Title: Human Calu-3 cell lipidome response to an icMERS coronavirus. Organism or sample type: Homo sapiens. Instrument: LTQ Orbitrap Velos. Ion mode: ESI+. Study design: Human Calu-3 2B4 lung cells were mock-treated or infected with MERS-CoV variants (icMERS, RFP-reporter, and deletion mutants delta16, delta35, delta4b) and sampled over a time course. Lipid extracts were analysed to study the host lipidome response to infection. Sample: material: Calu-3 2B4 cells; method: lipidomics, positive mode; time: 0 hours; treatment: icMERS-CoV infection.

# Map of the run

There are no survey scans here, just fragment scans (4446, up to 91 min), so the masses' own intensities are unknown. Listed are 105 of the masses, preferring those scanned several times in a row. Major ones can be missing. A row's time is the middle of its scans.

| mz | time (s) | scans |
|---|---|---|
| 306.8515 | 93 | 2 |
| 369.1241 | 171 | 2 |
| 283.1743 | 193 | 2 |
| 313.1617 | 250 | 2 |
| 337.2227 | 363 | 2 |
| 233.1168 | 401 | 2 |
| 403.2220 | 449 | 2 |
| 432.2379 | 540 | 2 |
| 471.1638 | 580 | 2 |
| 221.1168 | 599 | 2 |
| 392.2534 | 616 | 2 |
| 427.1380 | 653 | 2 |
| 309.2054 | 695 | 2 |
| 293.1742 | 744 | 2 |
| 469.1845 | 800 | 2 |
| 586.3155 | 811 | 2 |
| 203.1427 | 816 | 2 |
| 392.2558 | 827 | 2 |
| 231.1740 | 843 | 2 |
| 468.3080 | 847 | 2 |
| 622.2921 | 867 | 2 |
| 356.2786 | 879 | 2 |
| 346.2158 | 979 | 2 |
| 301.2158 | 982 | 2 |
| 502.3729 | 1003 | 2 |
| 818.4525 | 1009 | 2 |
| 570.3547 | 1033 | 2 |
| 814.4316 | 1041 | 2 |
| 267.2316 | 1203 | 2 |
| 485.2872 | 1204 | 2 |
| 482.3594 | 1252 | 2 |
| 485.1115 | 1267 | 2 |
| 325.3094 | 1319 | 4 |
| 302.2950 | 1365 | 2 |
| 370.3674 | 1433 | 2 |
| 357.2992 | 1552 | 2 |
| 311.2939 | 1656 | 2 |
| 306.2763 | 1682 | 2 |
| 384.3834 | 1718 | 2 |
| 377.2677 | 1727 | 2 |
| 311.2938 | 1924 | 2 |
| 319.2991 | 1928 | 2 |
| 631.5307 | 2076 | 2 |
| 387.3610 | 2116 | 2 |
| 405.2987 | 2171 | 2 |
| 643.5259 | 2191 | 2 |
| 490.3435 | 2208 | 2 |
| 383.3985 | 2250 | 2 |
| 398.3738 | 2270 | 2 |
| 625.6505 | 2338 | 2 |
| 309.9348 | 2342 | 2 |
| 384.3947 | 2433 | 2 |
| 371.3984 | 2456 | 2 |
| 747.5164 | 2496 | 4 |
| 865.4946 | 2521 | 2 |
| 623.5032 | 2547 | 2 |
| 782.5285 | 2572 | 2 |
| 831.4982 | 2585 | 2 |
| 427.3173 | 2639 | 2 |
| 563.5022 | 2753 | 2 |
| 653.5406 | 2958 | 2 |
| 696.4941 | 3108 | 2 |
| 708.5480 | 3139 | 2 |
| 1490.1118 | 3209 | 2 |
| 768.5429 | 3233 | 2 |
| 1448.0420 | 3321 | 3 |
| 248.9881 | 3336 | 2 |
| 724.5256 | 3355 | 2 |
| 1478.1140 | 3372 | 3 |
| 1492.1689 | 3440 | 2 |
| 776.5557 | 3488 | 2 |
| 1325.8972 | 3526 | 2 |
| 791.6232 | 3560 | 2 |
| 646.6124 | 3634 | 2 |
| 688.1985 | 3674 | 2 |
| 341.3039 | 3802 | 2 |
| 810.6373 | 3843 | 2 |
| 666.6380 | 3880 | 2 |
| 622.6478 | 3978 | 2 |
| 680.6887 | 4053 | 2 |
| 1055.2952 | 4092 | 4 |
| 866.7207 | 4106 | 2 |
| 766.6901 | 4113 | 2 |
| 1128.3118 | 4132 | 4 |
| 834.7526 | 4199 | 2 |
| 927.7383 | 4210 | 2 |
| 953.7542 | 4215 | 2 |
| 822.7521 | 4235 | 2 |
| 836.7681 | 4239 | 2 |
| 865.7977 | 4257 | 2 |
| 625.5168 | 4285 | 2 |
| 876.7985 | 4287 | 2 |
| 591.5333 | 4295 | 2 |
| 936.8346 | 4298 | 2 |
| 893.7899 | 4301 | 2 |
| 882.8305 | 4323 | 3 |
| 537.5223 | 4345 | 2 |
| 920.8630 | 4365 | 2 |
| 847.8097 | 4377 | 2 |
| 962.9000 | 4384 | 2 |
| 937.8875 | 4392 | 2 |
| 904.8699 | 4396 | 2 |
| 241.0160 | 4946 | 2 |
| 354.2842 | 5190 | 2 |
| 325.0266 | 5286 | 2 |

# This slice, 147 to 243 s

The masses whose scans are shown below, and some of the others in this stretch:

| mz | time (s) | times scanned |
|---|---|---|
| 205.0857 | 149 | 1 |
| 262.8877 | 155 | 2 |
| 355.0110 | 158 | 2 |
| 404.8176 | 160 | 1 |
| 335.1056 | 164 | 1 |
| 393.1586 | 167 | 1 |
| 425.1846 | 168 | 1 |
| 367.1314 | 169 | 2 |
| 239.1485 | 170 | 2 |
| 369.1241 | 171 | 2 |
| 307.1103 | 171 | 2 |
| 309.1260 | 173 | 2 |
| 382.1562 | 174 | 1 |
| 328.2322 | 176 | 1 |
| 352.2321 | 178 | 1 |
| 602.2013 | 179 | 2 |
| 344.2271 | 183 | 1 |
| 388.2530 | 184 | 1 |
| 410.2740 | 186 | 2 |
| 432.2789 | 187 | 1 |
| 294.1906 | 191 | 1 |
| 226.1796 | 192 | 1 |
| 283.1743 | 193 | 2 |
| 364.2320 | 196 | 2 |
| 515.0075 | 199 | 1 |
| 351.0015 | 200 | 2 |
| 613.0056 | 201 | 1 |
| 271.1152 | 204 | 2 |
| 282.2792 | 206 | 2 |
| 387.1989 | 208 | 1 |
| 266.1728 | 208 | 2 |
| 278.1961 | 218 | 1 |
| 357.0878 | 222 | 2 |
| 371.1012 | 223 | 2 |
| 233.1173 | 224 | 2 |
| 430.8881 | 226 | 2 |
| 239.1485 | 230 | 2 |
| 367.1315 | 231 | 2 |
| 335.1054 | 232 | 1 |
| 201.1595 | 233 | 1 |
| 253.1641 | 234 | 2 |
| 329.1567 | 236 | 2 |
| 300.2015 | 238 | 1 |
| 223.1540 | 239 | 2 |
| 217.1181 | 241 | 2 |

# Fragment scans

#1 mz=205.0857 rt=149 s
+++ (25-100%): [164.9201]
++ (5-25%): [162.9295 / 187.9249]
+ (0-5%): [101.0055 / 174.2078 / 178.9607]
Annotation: Likely inorganic or metal-containing ion. Confidence 0.80.

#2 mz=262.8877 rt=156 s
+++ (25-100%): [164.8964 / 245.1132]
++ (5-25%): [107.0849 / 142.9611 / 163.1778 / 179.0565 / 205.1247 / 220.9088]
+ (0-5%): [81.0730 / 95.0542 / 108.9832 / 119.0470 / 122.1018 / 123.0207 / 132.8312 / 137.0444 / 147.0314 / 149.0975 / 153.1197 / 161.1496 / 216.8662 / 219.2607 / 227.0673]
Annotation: Likely inorganic or metal-containing ion. A better scan would help confirm this. Confidence 0.76.

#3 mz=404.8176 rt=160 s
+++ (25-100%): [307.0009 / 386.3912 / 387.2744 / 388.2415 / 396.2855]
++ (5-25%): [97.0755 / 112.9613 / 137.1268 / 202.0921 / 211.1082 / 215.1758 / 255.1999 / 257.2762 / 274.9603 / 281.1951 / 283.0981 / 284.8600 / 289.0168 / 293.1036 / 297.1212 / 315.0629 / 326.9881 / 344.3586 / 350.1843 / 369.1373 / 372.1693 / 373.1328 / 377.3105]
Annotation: Likely inorganic or metal-containing ion. A better scan would help confirm this. Confidence 0.68.

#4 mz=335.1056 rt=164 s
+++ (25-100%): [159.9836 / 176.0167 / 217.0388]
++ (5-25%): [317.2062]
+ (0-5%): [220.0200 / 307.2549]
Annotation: Tentative composition C16H19N2O4S+. A better scan would help confirm this.

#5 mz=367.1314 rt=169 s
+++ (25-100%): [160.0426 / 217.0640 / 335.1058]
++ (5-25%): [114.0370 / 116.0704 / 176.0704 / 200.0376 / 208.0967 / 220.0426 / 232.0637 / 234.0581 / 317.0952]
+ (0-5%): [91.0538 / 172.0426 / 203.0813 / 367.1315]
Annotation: [M+H]+ of C17H22N2O5S, probably COC(=O)C(NC(=O)Cc1ccccc1)C1NC(C(=O)O)C(C)(C)S1. Confidence 0.72. Likely class: Carboxylic acids and derivatives.
Fragment ions:
- 114.0370: C5H8NS+
- 116.0704: C5H10NO2+
- 160.0426: C6H10NO2S+
- 176.0704: C10H10NO2+ loss of C7H13NO3S
- 200.0376: C8H10NO3S+ loss of C9H13NO2
- 203.0813: C11H11N2O2+ loss of C6H12O3S
- 208.0967: C11H14NO3+ loss of C6H9NO2S
- 220.0426: C11H10NO2S+ loss of C6H13NO3
- 232.0637: C9H14NO4S+ loss of C8H9NO
- 234.0581: C12H12NO2S+ loss of C5H11NO3
- 317.0952: C16H17N2O3S+
- 335.1058: C16H19N2O4S+ loss of CH4O
- 367.1315: C17H23N2O5S+ precursor
Ranked candidates for C17H22N2O5S [M+H]+:
- COC(=O)C(NC(=O)Cc1ccccc1)C1NC(C(=O)O)C(C)(C)S1 0.72
- something else 0.28

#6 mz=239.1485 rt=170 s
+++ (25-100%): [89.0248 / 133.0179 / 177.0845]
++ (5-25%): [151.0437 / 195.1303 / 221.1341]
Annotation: Ion formula C10H23O6+; adduct and structure open. A better scan would help confirm this. Much of the strong signal is not assigned to this ion.

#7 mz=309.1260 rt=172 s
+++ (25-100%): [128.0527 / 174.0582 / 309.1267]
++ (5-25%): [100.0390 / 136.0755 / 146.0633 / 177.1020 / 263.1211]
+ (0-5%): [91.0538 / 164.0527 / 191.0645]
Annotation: [M+H]+ of C15H20N2O3S, probably benzylpenilloic acid, CC1(C)SC(CNC(=O)Cc2ccccc2)NC1C(=O)O. Confidence 0.78. Likely class: Carboxylic acids and derivatives.
Fragment ions:
- 100.0390: C4H6NO2+
- 128.0527: C6H10NS+ loss of C9H11NO3
- 136.0755: C8H10NO+ loss of C7H11NO2S
- 146.0633: C6H12NOS+ loss of C9H9NO2
- 174.0582: C7H12NO2S+ loss of C8H9NO
- 177.1020: C10H13N2O+ loss of C5H8O2S
- 263.1211: C14H19N2OS+ loss of CH2O2
- 309.1267: C15H21N2O3S+ precursor
Ranked candidates for C15H20N2O3S [M+H]+:
- benzylpenilloic acid, CC1(C)SC(CNC(=O)Cc2ccccc2)NC1C(=O)O 0.78
- something else 0.22

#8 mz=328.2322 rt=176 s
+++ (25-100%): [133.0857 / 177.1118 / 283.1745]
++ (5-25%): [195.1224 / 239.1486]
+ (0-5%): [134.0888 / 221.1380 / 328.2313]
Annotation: C14H34NO7+; most likely C14H30O7 as [M+NH4]+. No structure assigned. Confidence 0.81. Likely class: Organooxygen compounds.
Fragment ions:
- 133.0857: C6H13O3+
- 177.1118: C8H17O4+
- 195.1224: C8H19O5+ loss of C6H15NO2
- 239.1486: C10H23O6+ loss of C4H11NO
- 283.1745: C12H27O7+ loss of C2H7N
- 328.2313: C14H34NO7+ precursor
Ranked candidates for C14H30O7 [M+NH4]+:
- CCOCCOCCOCCOCCOCCOCCO 0.47
- something else 0.53

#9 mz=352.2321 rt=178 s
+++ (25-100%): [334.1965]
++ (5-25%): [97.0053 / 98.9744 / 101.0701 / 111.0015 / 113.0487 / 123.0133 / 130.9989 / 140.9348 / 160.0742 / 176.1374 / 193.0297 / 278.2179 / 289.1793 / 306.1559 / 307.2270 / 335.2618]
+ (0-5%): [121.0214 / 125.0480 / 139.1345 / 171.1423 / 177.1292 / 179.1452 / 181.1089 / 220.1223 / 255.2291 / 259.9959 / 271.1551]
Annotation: Ion formula C16H34NO7+; adduct and structure open. A better scan would help confirm this.

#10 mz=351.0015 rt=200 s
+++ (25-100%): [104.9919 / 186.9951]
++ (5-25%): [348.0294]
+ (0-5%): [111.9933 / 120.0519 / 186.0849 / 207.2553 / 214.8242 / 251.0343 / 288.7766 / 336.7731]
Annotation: Likely salt cluster ion: C8H12O8Na5+. Confidence 0.74.

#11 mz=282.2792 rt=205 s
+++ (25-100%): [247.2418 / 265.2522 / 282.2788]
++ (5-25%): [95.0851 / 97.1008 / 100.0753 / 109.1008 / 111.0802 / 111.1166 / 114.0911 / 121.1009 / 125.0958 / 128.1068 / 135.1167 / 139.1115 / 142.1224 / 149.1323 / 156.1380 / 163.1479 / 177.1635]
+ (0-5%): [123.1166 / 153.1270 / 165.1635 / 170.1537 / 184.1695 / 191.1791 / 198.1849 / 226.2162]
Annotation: A weak lead: FA 18:1 amide, C18H35NO, [M+H]+. Confidence 0.61.
Fragment ions:
- 95.0851: C7H11+ loss of C11H25NO
- 97.1008: C7H13+ loss of C11H23NO
- 100.0753: C5H10NO+ loss of C13H26
- 109.1008: C8H13+ loss of C10H23NO
- 111.0802: C7H11O+ loss of C11H25N
- 111.1166: C8H15+ loss of C10H21NO
- 114.0911: C6H12NO+ loss of C12H24
- 121.1009: C9H13+
- 123.1166: C9H15+ loss of C9H21NO
- 125.0958: C8H13O+ loss of C10H23N
- 128.1068: C7H14NO+ loss of C11H22
- 135.1167: C10H15+
- 139.1115: C9H15O+ loss of C9H21N
- 142.1224: C8H16NO+ loss of C10H20
- 149.1323: C11H17+
- 153.1270: C10H17O+ loss of C8H19N
- 156.1380: C9H18NO+ loss of C9H18
- 165.1635: C12H21+ loss of C6H15NO
- 170.1537: C10H20NO+ loss of C8H16
- 184.1695: C11H22NO+ loss of C7H14
- 198.1849: C12H24NO+ loss of C6H12
- 226.2162: C14H28NO+ loss of C4H8
- 247.2418: C18H31+ loss of H2O + NH3
- 265.2522: C18H33O+ loss of NH3
- 282.2788: C18H36NO+ precursor

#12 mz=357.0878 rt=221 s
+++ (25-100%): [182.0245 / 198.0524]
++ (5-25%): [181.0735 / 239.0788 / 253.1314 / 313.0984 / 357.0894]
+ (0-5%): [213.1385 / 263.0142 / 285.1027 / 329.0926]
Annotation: [M+Na]+ of C16H18N2O4S; probably Penicillin G, CC1(C)SC2C(NC(=O)Cc3ccccc3)C(=O)N2C1C(=O)O or a near isomer. Confidence 0.89. Likely class: Peptidomimetics.
Fragment ions:
- 181.0735: C10H10N2Na+ loss of C6H8O4S
- 182.0245: C6H9NNaO2S+ loss of C10H9NO2
- 198.0524: C10H9NNaO2+ loss of C6H9NO2S
- 239.0788: C12H12N2NaO2+ loss of C4H6O2S
- 253.1314: C14H18N2NaO+ loss of C2O3S
- 285.1027: C14H18N2NaOS+ loss of C2O3
- 313.0984: C15H18N2NaO2S+ loss of CO2
- 357.0894: C16H18N2NaO4S+ precursor

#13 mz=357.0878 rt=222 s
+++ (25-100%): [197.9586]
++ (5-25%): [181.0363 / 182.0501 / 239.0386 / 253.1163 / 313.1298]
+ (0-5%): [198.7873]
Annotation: Ion formula C16H18N2NaO4S+; adduct and structure open. A better scan would help confirm this. Much of the strong signal is not assigned to this ion.

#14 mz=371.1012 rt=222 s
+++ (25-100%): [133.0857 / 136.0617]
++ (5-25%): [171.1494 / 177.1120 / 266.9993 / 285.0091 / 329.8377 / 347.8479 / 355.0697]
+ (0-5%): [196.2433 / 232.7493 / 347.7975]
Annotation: Likely siloxane background ion. A better scan would help confirm this. Confidence 0.93.

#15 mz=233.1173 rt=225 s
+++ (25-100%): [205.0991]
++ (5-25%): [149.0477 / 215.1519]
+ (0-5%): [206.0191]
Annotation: Ion formula C14H17O3+; adduct and structure open. A better scan would help confirm this. Much of the strong signal is not assigned to this ion.

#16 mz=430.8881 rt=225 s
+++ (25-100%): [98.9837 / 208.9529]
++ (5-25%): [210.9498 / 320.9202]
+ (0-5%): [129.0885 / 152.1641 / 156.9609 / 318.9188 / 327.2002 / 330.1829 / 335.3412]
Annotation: Likely inorganic or metal-containing ion. Confidence 0.80.

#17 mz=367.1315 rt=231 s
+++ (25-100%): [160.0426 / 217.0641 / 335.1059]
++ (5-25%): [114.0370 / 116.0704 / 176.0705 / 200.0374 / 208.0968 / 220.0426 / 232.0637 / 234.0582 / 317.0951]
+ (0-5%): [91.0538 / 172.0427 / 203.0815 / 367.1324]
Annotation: [M+H]+ of C17H22N2O5S, probably COC(=O)C(NC(=O)Cc1ccccc1)C1NC(C(=O)O)C(C)(C)S1. Confidence 0.72. Likely class: Carboxylic acids and derivatives.
Fragment ions:
- 114.0370: C5H8NS+
- 116.0704: C5H10NO2+
- 160.0426: C6H10NO2S+
- 176.0705: C10H10NO2+ loss of C7H13NO3S
- 200.0374: C8H10NO3S+ loss of C9H13NO2
- 203.0815: C11H11N2O2+ loss of C6H12O3S
- 208.0968: C11H14NO3+ loss of C6H9NO2S
- 220.0426: C11H10NO2S+ loss of C6H13NO3
- 232.0637: C9H14NO4S+ loss of C8H9NO
- 234.0582: C12H12NO2S+ loss of C5H11NO3
- 317.0951: C16H17N2O3S+
- 335.1059: C16H19N2O4S+ loss of CH4O
- 367.1324: C17H23N2O5S+ precursor
Ranked candidates for C17H22N2O5S [M+H]+:
- COC(=O)C(NC(=O)Cc1ccccc1)C1NC(C(=O)O)C(C)(C)S1 0.72
- something else 0.28

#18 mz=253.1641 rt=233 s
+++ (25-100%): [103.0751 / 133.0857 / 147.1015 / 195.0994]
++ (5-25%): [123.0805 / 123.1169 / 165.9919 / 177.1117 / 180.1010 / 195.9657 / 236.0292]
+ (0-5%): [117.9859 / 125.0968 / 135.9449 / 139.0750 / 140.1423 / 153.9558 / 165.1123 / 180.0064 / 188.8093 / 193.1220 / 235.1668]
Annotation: [M+H]+ of C11H24O6; best candidate, uncertain: 2,5,8,11,14-Pentaoxahexadecan-16-ol, COCCOCCOCCOCCOCCO. Confidence 0.59. Likely class: Organooxygen compounds.
Fragment ions:
- 103.0751: C5H11O2+ loss of C6H14O4
- 123.0805: C8H11O+
- 123.1169: C9H15+
- 133.0857: C6H13O3+ loss of C5H12O3
- 147.1015: C7H15O3+ loss of C4H10O3
- 177.1117: C8H17O4+ loss of C3H8O2
Ranked candidates for C11H24O6 [M+H]+:
- 2,5,8,11,14-Pentaoxahexadecan-16-ol, COCCOCCOCCOCCOCCO 0.59
- something else 0.41

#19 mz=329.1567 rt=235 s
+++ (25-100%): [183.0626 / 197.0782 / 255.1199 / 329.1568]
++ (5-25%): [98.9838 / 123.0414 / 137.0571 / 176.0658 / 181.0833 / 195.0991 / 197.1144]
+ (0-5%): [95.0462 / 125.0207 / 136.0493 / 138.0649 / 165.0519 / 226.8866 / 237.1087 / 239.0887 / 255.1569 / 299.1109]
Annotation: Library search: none. Formula candidates: C14H26NaO7+ 0.12.

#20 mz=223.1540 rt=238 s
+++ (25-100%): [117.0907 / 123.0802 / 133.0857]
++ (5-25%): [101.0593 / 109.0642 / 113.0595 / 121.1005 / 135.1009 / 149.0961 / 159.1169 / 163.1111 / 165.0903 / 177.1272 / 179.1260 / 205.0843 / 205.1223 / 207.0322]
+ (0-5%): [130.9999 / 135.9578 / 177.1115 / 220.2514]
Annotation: [M+H]+ of C10H22O5; best candidate, uncertain: 3,6,9,12-Tetraoxatetradecan-1-ol, CCOCCOCCOCCOCCO. Confidence 0.65. Likely class: Organooxygen compounds.
Fragment ions:
- 101.0593: C5H9O2+
- 109.0642: C7H9O+
- 113.0595: C6H9O2+
- 117.0907: C6H13O2+ loss of C4H10O3
- 121.1005: C9H13+
- 123.0802: C8H11O+
- 133.0857: C6H13O3+ loss of C4H10O2
- 135.1009: C6H15O3+ loss of C4H8O2
- 177.1115: C8H17O4+ loss of C2H6O
Ranked candidates for C10H22O5 [M+H]+:
- 3,6,9,12-Tetraoxatetradecan-1-ol, CCOCCOCCOCCOCCO 0.65
- something else 0.35

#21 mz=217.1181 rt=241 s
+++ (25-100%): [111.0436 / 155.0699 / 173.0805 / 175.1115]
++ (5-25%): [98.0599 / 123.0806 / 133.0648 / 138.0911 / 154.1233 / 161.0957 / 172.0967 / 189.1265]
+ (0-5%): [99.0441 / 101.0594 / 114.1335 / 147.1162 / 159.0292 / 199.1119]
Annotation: Tentative composition C9H17N2O4+. Confidence 0.51.
Fragment ions:
- 98.0599: C5H8NO+ loss of C4H9NO3
- 99.0441: C5H7O2+ loss of C4H10N2O2
- 101.0594: C5H9O2+ loss of C4H8N2O2
- 111.0436: C6H7O2+ loss of C3H10N2O2
- 123.0806: C8H11O+ loss of CH6N2O3
- 138.0911: C8H12NO+ loss of CH5NO3
- 155.0699: C8H11O3+ loss of CH6N2O
- 172.0967: C8H14NO3+ loss of CH3NO
- 173.0805: C8H13O4+ loss of CH4N2

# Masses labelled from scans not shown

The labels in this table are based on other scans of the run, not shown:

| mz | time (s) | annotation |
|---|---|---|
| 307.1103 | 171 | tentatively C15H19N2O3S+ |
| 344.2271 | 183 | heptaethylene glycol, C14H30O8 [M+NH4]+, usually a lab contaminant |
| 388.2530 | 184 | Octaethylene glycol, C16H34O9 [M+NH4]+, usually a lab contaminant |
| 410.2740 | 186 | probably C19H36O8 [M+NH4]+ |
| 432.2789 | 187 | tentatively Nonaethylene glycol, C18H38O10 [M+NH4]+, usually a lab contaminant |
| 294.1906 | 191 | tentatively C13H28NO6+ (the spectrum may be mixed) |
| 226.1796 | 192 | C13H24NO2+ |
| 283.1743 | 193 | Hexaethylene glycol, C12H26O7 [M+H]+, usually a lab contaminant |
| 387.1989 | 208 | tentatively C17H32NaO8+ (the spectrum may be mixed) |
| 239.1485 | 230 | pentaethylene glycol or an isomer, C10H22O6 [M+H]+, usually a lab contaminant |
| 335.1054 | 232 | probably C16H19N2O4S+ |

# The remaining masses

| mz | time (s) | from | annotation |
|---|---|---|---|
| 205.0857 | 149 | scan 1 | probably an inorganic or metal-containing ion |
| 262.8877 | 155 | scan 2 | probably an inorganic or metal-containing ion |
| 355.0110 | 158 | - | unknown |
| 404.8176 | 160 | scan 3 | probably an inorganic or metal-containing ion |
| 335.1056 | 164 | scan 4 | tentatively C16H19N2O4S+ |
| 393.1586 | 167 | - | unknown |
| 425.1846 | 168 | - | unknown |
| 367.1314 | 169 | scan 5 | likely COC(=O)C(NC(=O)Cc1ccccc1)C1NC(C(=O)O)C(C)(C)S1, C17H22N2O5S [M+H]+ |
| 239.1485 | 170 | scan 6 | probably C10H23O6+ (the spectrum may be mixed) |
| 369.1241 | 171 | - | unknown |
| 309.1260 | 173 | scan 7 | likely benzylpenilloic acid, C15H20N2O3S [M+H]+ |
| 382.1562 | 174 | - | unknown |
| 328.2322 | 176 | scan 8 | probably C14H30O7 [M+NH4]+ |
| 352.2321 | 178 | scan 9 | probably C16H34NO7+ |
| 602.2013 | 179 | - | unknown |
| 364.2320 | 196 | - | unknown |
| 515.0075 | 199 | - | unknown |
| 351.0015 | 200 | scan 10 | probably a salt cluster ion |
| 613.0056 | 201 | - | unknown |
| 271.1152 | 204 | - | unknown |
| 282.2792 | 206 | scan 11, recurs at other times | tentatively FA 18:1 amide, C18H35NO [M+H]+, usually a lab contaminant (perhaps background, or a peak's tail) |
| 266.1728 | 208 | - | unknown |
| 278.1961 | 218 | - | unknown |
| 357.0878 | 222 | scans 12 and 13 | likely Penicillin G or an isomer, C16H18N2O4S [M+Na]+ |
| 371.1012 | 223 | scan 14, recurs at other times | probably a siloxane background ion (perhaps background, or a peak's tail) |
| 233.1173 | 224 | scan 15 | probably C14H17O3+ (the spectrum may be mixed) |
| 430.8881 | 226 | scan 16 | probably an inorganic or metal-containing ion |
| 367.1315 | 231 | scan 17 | likely COC(=O)C(NC(=O)Cc1ccccc1)C1NC(C(=O)O)C(C)(C)S1, C17H22N2O5S [M+H]+ |
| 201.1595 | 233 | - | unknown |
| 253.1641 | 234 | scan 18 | tentatively 2,5,8,11,14-Pentaoxahexadecan-16-ol, C11H24O6 [M+H]+, usually a lab contaminant |
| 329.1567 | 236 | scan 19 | unknown |
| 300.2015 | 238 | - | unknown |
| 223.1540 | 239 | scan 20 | tentatively 3,6,9,12-Tetraoxatetradecan-1-ol, C10H22O5 [M+H]+, usually a lab contaminant |
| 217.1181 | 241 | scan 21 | tentatively C9H17N2O4+ |